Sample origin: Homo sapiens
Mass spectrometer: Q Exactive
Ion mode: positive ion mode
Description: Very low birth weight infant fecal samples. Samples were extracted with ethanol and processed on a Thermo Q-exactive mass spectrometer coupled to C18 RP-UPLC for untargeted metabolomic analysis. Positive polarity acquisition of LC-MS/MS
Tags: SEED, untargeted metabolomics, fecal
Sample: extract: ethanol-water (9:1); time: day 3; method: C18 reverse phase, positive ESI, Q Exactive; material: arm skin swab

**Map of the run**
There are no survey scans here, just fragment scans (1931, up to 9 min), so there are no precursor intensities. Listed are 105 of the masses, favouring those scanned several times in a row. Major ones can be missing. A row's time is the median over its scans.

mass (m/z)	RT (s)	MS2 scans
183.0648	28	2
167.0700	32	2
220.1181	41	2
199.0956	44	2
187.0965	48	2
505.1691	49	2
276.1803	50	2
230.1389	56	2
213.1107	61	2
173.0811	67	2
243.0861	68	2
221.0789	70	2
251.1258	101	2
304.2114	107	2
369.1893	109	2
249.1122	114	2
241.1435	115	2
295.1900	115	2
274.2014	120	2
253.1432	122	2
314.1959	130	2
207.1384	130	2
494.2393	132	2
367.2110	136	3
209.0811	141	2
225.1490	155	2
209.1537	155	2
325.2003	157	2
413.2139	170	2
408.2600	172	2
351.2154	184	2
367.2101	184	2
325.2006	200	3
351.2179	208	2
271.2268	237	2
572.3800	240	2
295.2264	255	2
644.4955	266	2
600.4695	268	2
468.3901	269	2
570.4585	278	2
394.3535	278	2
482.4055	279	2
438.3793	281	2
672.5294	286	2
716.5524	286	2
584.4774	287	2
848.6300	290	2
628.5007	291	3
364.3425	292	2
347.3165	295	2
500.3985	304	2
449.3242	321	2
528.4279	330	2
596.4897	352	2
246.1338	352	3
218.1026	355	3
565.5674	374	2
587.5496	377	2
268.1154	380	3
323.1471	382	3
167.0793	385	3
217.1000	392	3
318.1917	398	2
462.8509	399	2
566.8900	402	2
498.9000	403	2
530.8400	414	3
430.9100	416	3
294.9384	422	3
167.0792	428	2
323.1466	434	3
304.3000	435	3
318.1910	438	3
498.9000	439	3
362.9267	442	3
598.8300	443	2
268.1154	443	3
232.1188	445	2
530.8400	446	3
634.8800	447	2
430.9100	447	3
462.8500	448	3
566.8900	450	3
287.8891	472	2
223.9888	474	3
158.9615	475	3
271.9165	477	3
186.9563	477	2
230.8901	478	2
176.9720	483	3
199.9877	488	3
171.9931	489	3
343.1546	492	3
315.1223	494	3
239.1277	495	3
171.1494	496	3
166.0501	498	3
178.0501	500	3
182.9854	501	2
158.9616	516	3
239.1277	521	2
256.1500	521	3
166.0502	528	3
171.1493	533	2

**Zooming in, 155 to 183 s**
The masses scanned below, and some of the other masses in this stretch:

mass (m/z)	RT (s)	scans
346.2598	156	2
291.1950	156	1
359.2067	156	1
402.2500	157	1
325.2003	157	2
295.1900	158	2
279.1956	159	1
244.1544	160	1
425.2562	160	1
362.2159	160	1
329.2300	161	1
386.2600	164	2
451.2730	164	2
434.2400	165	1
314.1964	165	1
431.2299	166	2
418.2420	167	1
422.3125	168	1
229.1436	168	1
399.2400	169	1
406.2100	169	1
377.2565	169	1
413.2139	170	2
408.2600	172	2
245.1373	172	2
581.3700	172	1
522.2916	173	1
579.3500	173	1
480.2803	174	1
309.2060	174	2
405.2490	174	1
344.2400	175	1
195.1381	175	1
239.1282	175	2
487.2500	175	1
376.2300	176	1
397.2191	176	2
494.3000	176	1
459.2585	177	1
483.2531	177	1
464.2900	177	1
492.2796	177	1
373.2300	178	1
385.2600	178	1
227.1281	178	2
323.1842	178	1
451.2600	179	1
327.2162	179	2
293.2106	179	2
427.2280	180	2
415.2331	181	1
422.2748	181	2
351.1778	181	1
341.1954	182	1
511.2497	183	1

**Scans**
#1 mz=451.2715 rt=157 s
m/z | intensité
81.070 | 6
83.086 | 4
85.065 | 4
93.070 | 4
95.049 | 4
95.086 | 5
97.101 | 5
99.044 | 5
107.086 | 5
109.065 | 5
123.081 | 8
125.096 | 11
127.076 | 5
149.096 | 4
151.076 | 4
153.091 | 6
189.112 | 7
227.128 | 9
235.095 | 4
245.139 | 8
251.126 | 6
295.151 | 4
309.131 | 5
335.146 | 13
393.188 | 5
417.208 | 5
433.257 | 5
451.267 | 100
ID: Best ion formula, uncertain: C25H39O7+. This scan alone may not settle the call.
Peak formulas, by exact mass:
81.070 C6H9+
83.086 C6H11+
85.065 C5H9O+
93.070 C7H9+
95.049 C6H7O+
95.086 C7H11+
97.101 C7H13+
99.044 C5H7O2+
107.086 C8H11+
109.065 C7H9O+
127.076 C7H11O2+
149.096 C10H13O+
151.076 C9H11O2+
153.091 C9H13O2+
189.112 C9H17O4+
227.128 C12H19O4+
235.095 C13H15O4+
245.139 C12H21O5+
433.257 C25H37O6+ (H2O lost)
451.267 precursor

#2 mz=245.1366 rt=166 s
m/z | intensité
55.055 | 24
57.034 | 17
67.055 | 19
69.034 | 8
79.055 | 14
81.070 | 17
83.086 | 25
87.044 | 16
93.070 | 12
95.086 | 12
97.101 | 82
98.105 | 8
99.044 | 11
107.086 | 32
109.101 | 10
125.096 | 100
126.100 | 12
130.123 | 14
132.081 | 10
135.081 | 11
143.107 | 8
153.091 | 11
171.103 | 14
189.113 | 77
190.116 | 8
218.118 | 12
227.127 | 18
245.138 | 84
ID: Composition C12H21O5+; not identified further.
Peak formulas, by exact mass:
55.055 C4H7+
57.034 C3H5O+
67.055 C5H7+
69.034 C4H5O+
79.055 C6H7+
81.070 C6H9+
83.086 C6H11+
87.044 C4H7O2+
93.070 C7H9+
95.086 C7H11+
97.101 C7H13+
99.044 C5H7O2+
107.086 C8H11+
109.101 C8H13+
143.107 C8H15O2+
153.091 C9H13O2+ (C3H8O3 lost)
171.103 C9H15O3+ (C3H6O2 lost)
189.113 C9H17O4+ (C3H4O lost)
227.127 C12H19O4+ (H2O lost)
245.138 precursor

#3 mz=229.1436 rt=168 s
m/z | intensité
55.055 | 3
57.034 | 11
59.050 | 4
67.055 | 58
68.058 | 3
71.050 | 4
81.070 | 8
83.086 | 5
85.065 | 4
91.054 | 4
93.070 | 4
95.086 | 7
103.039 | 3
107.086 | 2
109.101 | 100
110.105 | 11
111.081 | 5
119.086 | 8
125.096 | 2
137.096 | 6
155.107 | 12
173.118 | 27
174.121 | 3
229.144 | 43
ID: Ion C12H21O4+, likely [M+H]+ of C12H20O4; structure open.
Peak formulas, by exact mass:
57.034 C3H5O+
59.050 C3H7O+
67.055 C5H7+
81.070 C6H9+
83.086 C6H11+
91.054 C7H7+
95.086 C7H11+
109.101 C8H13+
111.081 C7H11O+
119.086 C9H11+
137.096 C9H13O+ (C3H8O3 lost)
155.107 C9H15O2+ (C3H6O2 lost)
173.118 C9H17O3+ (C3H4O lost)
229.144 precursor

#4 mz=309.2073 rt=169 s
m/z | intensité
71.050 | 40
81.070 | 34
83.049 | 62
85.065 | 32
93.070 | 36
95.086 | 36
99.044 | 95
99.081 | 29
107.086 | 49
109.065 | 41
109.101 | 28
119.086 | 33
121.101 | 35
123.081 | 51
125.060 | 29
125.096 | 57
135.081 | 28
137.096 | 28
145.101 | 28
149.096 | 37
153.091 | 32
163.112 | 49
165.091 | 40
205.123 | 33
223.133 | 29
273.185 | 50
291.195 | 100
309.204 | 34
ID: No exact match. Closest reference: FA 18:3;O2 ([M+H-H2O]+ 293.2111), shifted by +15.9949 (+O). That gives C18H29O4+. The formula is firmer than the structure.
Peak formulas, by exact mass:
71.050 C4H7O+
81.070 C6H9+
83.049 C5H7O+
85.065 C5H9O+
93.070 C7H9+
95.086 C7H11+
99.044 C5H7O2+
99.081 C6H11O+
107.086 C8H11+
109.065 C7H9O+
109.101 C8H13+
119.086 C9H11+
125.060 C7H9O2+
137.096 C9H13O+
145.101 C11H13+
149.096 C10H13O+
153.091 C9H13O2+
163.112 C11H15O+
165.091 C10H13O2+
205.123 C13H17O2+
223.133 C13H19O3+ (C5H10O lost)
291.195 C18H27O3+ (H2O lost)
309.204 precursor

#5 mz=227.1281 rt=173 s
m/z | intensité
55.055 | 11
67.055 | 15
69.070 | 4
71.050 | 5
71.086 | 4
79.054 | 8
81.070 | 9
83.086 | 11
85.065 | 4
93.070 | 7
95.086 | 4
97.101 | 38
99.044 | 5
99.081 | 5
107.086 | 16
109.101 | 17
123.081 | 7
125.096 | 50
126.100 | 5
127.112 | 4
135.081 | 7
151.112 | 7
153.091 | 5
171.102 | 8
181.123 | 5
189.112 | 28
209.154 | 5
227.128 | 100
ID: Composition C12H19O4+; not identified further.
Peak formulas, by exact mass:
55.055 C4H7+
67.055 C5H7+
69.070 C5H9+
71.050 C4H7O+
71.086 C5H11+
79.054 C6H7+
81.070 C6H9+
83.086 C6H11+
85.065 C5H9O+
93.070 C7H9+
95.086 C7H11+
97.101 C7H13+
99.044 C5H7O2+
99.081 C6H11O+
107.086 C8H11+
109.101 C8H13+
127.112 C8H15O+
151.112 C10H15O+ (C2H4O3 lost)
153.091 C9H13O2+ (C3H6O2 lost)
171.102 C9H15O3+ (C3H4O lost)
181.123 C11H17O2+ (CH2O2 lost)
189.112 C9H17O4+ (C3H2 lost)
227.128 precursor

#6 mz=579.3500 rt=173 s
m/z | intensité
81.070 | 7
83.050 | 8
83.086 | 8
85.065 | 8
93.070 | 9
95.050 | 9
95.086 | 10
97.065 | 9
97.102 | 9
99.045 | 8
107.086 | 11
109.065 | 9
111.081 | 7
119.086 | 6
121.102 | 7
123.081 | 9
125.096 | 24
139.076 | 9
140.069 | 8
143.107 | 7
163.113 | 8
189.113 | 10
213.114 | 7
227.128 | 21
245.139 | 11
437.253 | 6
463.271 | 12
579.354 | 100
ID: Small ions: 163.113 C11H15O+, 119.086 C9H11+, 107.086 C8H11+, 97.102 C7H13+, 95.086 C7H11+, 93.070 C7H9+, 83.086 C6H11+, 81.070 C6H9+. Tentative formulas, best first: C32H51O9+ 0.09. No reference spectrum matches.

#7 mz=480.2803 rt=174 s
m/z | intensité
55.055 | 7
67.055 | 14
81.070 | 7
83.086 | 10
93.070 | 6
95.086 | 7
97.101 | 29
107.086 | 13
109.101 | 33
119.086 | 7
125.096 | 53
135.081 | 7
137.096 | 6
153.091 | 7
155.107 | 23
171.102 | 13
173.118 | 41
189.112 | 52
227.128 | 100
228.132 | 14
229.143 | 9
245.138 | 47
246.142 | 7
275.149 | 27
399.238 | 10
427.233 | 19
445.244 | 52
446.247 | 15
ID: Best ion formula, uncertain: C22H42NO10+.
Peak formulas, by exact mass:
55.055 C4H7+
67.055 C5H7+
81.070 C6H9+
83.086 C6H11+
93.070 C7H9+
95.086 C7H11+
97.101 C7H13+
107.086 C8H11+
109.101 C8H13+
119.086 C9H11+
137.096 C9H13O+
153.091 C9H13O2+
155.107 C9H15O2+
171.102 C9H15O3+
173.118 C9H17O3+
189.112 C9H17O4+
227.128 C12H19O4+
229.143 C12H21O4+
245.138 C12H21O5+
275.149 C13H23O6+
399.238 C21H35O7+
427.233 C22H35O8+ (2 H2O + NH3 lost)
445.244 C22H37O9+ (H2O + NH3 lost)

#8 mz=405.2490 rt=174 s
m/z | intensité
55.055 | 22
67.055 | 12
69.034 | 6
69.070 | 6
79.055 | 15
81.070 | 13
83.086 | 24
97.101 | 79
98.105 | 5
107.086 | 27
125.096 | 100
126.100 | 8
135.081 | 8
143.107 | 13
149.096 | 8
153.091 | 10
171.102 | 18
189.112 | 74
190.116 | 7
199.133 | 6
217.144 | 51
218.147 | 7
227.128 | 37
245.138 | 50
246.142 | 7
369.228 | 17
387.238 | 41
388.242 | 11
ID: Best ion formula, uncertain: C20H37O8+.
Peak formulas, by exact mass:
55.055 C4H7+
67.055 C5H7+
69.034 C4H5O+
69.070 C5H9+
79.055 C6H7+
81.070 C6H9+
83.086 C6H11+
97.101 C7H13+
107.086 C8H11+
143.107 C8H15O2+
149.096 C10H13O+
153.091 C9H13O2+
171.102 C9H15O3+
189.112 C9H17O4+
199.133 C11H19O3+
217.144 C11H21O4+
227.128 C12H19O4+
245.138 C12H21O5+
369.228 C20H33O6+ (2 H2O lost)
387.238 C20H35O7+ (H2O lost)

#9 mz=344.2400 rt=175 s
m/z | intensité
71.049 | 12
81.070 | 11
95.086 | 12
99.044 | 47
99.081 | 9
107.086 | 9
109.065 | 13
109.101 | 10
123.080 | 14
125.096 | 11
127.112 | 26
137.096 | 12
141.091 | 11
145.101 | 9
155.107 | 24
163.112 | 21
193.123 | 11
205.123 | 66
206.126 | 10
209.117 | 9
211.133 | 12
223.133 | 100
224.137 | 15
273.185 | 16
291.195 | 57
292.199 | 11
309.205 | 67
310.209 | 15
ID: Small ions: 145.101 C11H13+, 109.101 C8H13+, 107.086 C8H11+, 95.086 C7H11+, 81.070 C6H9+. No confident formula. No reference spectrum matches.

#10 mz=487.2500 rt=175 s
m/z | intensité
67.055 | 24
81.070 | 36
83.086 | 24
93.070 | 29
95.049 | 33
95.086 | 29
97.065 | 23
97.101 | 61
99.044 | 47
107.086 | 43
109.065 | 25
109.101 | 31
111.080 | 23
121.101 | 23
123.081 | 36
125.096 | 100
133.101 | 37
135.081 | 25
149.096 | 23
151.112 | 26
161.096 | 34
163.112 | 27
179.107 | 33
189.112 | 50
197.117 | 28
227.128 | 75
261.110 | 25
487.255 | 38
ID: Best ion formula, uncertain: C24H39O10+.
Peak formulas, by exact mass:
67.055 C5H7+
81.070 C6H9+
83.086 C6H11+
93.070 C7H9+
95.049 C6H7O+
95.086 C7H11+
97.065 C6H9O+
97.101 C7H13+
99.044 C5H7O2+
107.086 C8H11+
109.065 C7H9O+
109.101 C8H13+
111.080 C7H11O+
133.101 C10H13+
149.096 C10H13O+
151.112 C10H15O+
161.096 C11H13O+
163.112 C11H15O+
179.107 C11H15O2+
189.112 C9H17O4+
197.117 C11H17O3+
227.128 C12H19O4+
487.255 precursor

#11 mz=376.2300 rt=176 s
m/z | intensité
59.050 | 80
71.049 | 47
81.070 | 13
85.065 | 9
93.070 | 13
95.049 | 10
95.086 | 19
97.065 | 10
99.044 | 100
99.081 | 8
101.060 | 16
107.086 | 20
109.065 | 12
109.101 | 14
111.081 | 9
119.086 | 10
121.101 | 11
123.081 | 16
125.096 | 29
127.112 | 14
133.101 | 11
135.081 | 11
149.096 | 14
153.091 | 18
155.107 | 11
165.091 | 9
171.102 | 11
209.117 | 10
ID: Best ion formula, uncertain: C18H34NO7+. This scan alone may not settle the call.
Peak formulas, by exact mass:
59.050 C3H7O+
71.049 C4H7O+
81.070 C6H9+
85.065 C5H9O+
93.070 C7H9+
95.049 C6H7O+
95.086 C7H11+
97.065 C6H9O+
99.044 C5H7O2+
99.081 C6H11O+
101.060 C5H9O2+
107.086 C8H11+
109.065 C7H9O+
109.101 C8H13+
111.081 C7H11O+
119.086 C9H11+
127.112 C8H15O+
133.101 C10H13+
149.096 C10H13O+
153.091 C9H13O2+
155.107 C9H15O2+
165.091 C10H13O2+
171.102 C9H15O3+

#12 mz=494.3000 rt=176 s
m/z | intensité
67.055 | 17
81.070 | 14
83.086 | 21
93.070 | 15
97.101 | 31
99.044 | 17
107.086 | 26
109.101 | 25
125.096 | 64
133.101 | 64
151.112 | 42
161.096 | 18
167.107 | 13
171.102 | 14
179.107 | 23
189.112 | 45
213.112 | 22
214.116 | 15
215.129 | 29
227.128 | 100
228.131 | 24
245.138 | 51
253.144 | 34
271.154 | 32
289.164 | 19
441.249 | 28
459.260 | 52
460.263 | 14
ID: Best ion formula, uncertain: C23H44NO10+.
Peak formulas, by exact mass:
67.055 C5H7+
81.070 C6H9+
83.086 C6H11+
93.070 C7H9+
97.101 C7H13+
99.044 C5H7O2+
107.086 C8H11+
109.101 C8H13+
133.101 C10H13+
151.112 C10H15O+
161.096 C11H13O+
167.107 C10H15O2+
171.102 C9H15O3+
179.107 C11H15O2+
189.112 C9H17O4+
213.112 C11H17O4+
215.129 C11H19O4+
227.128 C12H19O4+
245.138 C12H21O5+
253.144 C14H21O4+
271.154 C14H23O5+
289.164 C14H25O6+
441.249 C23H37O8+ (2 H2O + NH3 lost)
459.260 C23H39O9+ (H2O + NH3 lost)

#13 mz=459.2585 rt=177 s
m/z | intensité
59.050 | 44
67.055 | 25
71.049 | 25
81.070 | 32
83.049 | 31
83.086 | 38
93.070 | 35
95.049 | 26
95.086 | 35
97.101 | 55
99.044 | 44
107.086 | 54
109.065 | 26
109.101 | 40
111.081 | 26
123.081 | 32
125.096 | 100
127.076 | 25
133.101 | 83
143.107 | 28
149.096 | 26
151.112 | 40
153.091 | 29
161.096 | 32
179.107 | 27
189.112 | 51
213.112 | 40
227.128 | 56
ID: Best ion formula, uncertain: C23H39O9+. This scan alone may not settle the call.
Peak formulas, by exact mass:
59.050 C3H7O+
67.055 C5H7+
71.049 C4H7O+
81.070 C6H9+
83.049 C5H7O+
83.086 C6H11+
93.070 C7H9+
95.049 C6H7O+
95.086 C7H11+
97.101 C7H13+
99.044 C5H7O2+
107.086 C8H11+
109.065 C7H9O+
109.101 C8H13+
111.081 C7H11O+
127.076 C7H11O2+
133.101 C10H13+
143.107 C8H15O2+
149.096 C10H13O+
151.112 C10H15O+
153.091 C9H13O2+
161.096 C11H13O+
179.107 C11H15O2+
189.112 C9H17O4+
213.112 C11H17O4+
227.128 C12H19O4+

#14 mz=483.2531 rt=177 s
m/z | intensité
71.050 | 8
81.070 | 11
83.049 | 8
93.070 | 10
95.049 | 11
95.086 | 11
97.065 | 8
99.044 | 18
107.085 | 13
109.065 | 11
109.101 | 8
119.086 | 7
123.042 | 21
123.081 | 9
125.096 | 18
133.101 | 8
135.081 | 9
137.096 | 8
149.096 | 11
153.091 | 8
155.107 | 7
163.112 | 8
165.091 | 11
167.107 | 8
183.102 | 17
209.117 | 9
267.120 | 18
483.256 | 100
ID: Small ions: 133.101 C10H13+, 119.086 C9H11+, 109.101 C8H13+, 107.085 C8H11+, 95.086 C7H11+, 93.070 C7H9+, 81.070 C6H9+. No confident formula. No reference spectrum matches.

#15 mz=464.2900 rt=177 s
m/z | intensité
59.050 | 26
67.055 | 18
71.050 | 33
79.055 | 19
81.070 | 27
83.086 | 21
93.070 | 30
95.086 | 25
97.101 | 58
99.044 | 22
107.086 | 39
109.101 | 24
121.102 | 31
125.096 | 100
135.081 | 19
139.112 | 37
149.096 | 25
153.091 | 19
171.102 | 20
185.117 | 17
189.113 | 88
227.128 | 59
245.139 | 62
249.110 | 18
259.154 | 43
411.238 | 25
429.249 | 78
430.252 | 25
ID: Small ions: 109.101 C8H13+, 107.086 C8H11+, 97.101 C7H13+, 95.086 C7H11+, 93.070 C7H9+, 83.086 C6H11+, 81.070 C6H9+, 79.055 C6H7+, 67.055 C5H7+, 59.050 C3H7O+. No confident formula. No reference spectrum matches.

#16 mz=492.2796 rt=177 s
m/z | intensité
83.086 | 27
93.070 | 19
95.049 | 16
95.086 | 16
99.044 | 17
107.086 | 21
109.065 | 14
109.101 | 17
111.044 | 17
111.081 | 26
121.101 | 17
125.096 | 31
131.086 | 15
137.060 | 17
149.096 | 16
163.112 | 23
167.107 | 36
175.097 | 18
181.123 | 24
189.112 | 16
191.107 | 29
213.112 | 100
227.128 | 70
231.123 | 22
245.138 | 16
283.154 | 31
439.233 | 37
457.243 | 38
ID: Best ion formula, uncertain: C23H42NO10+.
Peak formulas, by exact mass:
83.086 C6H11+
93.070 C7H9+
95.049 C6H7O+
95.086 C7H11+
99.044 C5H7O2+
107.086 C8H11+
109.065 C7H9O+
109.101 C8H13+
111.044 C6H7O2+
111.081 C7H11O+
131.086 C10H11+
137.060 C8H9O2+
149.096 C10H13O+
163.112 C11H15O+
167.107 C10H15O2+
175.097 C8H15O4+
181.123 C11H17O2+
189.112 C9H17O4+
191.107 C12H15O2+
213.112 C11H17O4+
227.128 C12H19O4+
231.123 C11H19O5+
245.138 C12H21O5+
283.154 C15H23O5+
439.233 C23H35O8+ (2 H2O + NH3 lost)
457.243 C23H37O9+ (H2O + NH3 lost)

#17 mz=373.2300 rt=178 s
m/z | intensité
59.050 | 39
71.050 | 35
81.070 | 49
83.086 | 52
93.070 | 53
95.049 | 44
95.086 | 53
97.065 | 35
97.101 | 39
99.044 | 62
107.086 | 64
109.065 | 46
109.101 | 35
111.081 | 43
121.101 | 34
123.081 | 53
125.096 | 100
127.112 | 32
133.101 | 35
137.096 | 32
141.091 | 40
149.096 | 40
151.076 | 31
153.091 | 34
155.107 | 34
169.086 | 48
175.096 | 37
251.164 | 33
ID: Small ions: 133.101 C10H13+, 109.101 C8H13+, 107.086 C8H11+, 97.101 C7H13+, 95.086 C7H11+, 93.070 C7H9+, 83.086 C6H11+, 81.070 C6H9+, 59.050 C3H7O+. No confident formula. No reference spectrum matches.

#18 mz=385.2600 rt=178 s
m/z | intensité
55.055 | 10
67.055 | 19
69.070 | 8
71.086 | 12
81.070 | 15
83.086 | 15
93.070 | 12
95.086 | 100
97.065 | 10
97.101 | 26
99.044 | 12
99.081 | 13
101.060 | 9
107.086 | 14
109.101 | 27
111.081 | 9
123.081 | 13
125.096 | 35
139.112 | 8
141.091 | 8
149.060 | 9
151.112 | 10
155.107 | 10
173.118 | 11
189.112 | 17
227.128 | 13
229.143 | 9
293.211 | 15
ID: Best ion formula, uncertain: C21H37O6+.
Peak formulas, by exact mass:
55.055 C4H7+
67.055 C5H7+
69.070 C5H9+
71.086 C5H11+
81.070 C6H9+
83.086 C6H11+
93.070 C7H9+
95.086 C7H11+
97.065 C6H9O+
97.101 C7H13+
99.044 C5H7O2+
99.081 C6H11O+
101.060 C5H9O2+
107.086 C8H11+
109.101 C8H13+
111.081 C7H11O+
139.112 C9H15O+
141.091 C8H13O2+
149.060 C9H9O2+
151.112 C10H15O+
155.107 C9H15O2+
173.118 C9H17O3+
189.112 C9H17O4+
227.128 C12H19O4+
229.143 C12H21O4+
293.211 C18H29O3+ (C3H8O3 lost)

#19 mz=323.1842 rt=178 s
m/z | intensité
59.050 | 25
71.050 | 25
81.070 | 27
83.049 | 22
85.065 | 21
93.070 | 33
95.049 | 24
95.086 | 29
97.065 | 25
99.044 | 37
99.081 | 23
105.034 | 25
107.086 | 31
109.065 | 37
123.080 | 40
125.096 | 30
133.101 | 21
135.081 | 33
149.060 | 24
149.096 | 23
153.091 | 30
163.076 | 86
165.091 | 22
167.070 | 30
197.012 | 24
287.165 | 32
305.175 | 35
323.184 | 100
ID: Best ion formula, uncertain: C18H27O5+. This scan alone may not settle the call.
Peak formulas, by exact mass:
59.050 C3H7O+
71.050 C4H7O+
81.070 C6H9+
83.049 C5H7O+
85.065 C5H9O+
93.070 C7H9+
95.049 C6H7O+
95.086 C7H11+
97.065 C6H9O+
99.044 C5H7O2+
99.081 C6H11O+
105.034 C7H5O+
107.086 C8H11+
109.065 C7H9O+
133.101 C10H13+
149.060 C9H9O2+
149.096 C10H13O+
153.091 C9H13O2+
163.076 C10H11O2+
165.091 C10H13O2+
167.070 C9H11O3+
287.165 C18H23O3+ (2 H2O lost)
305.175 C18H25O4+ (H2O lost)
323.184 precursor

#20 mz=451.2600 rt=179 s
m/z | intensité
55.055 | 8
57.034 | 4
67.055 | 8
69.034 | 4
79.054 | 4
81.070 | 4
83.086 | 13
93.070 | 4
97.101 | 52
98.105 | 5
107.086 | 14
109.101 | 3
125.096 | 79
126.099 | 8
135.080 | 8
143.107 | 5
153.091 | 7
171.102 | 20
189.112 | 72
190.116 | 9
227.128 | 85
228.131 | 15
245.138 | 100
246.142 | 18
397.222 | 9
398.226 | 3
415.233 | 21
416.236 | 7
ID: Small ions: 107.086 C8H11+, 97.101 C7H13+, 83.086 C6H11+, 67.055 C5H7+, 55.055 C4H7+. No confident formula. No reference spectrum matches.

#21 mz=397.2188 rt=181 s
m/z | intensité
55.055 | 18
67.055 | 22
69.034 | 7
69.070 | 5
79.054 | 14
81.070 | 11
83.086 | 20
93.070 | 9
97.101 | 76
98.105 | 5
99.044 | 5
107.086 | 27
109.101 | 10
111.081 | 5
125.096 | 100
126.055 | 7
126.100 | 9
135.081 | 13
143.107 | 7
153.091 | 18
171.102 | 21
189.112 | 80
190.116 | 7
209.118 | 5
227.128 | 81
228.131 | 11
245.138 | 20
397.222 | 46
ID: Small ions: 109.101 C8H13+, 107.086 C8H11+, 97.101 C7H13+, 93.070 C7H9+, 83.086 C6H11+, 81.070 C6H9+, 79.054 C6H7+, 67.055 C5H7+, 55.055 C4H7+. No confident formula. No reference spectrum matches.

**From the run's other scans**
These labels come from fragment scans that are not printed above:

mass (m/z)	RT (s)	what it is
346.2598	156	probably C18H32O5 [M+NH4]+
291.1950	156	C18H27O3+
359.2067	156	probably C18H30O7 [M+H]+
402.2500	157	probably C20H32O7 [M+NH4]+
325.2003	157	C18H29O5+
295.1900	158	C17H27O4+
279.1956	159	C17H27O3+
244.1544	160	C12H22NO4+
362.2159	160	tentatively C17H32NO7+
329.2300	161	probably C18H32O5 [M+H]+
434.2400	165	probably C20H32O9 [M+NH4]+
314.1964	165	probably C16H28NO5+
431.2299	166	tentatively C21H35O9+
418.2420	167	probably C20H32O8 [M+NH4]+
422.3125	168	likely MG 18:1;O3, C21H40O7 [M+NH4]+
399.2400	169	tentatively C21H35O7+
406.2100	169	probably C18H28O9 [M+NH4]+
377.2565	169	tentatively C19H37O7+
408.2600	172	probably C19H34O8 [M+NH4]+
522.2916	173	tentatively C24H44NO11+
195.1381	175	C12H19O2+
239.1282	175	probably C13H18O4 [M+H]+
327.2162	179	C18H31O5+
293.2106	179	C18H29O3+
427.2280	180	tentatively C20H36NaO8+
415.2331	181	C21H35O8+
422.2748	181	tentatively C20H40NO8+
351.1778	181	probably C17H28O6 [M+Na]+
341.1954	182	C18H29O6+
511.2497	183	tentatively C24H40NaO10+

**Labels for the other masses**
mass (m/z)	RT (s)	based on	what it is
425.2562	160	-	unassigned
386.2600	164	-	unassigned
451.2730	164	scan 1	tentatively C25H39O7+
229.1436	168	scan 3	probably C12H20O4 [M+H]+
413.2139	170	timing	probably [M+Na]+ of the molecule that gives 408.2600 (C19H34O8)
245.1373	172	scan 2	C12H21O5+
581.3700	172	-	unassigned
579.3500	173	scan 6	unassigned
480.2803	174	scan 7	tentatively C22H42NO10+
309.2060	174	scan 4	C18H29O4+
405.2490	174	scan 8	tentatively C20H37O8+
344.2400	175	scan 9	unassigned
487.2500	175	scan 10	tentatively C24H39O10+
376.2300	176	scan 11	tentatively C18H34NO7+
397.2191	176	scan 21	unassigned
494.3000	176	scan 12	tentatively C23H44NO10+
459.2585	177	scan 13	tentatively C23H39O9+
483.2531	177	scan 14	unassigned
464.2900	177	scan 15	unassigned
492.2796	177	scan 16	tentatively C23H42NO10+
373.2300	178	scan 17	unassigned
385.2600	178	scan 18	tentatively C21H37O6+
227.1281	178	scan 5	C12H19O4+
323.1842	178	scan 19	tentatively C18H27O5+
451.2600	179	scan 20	unassigned

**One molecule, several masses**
- At 172 s, 2 masses probably come from one molecule, C19H34O8: 408.2600 [M+NH4]+ and 413.2139 [M+Na]+.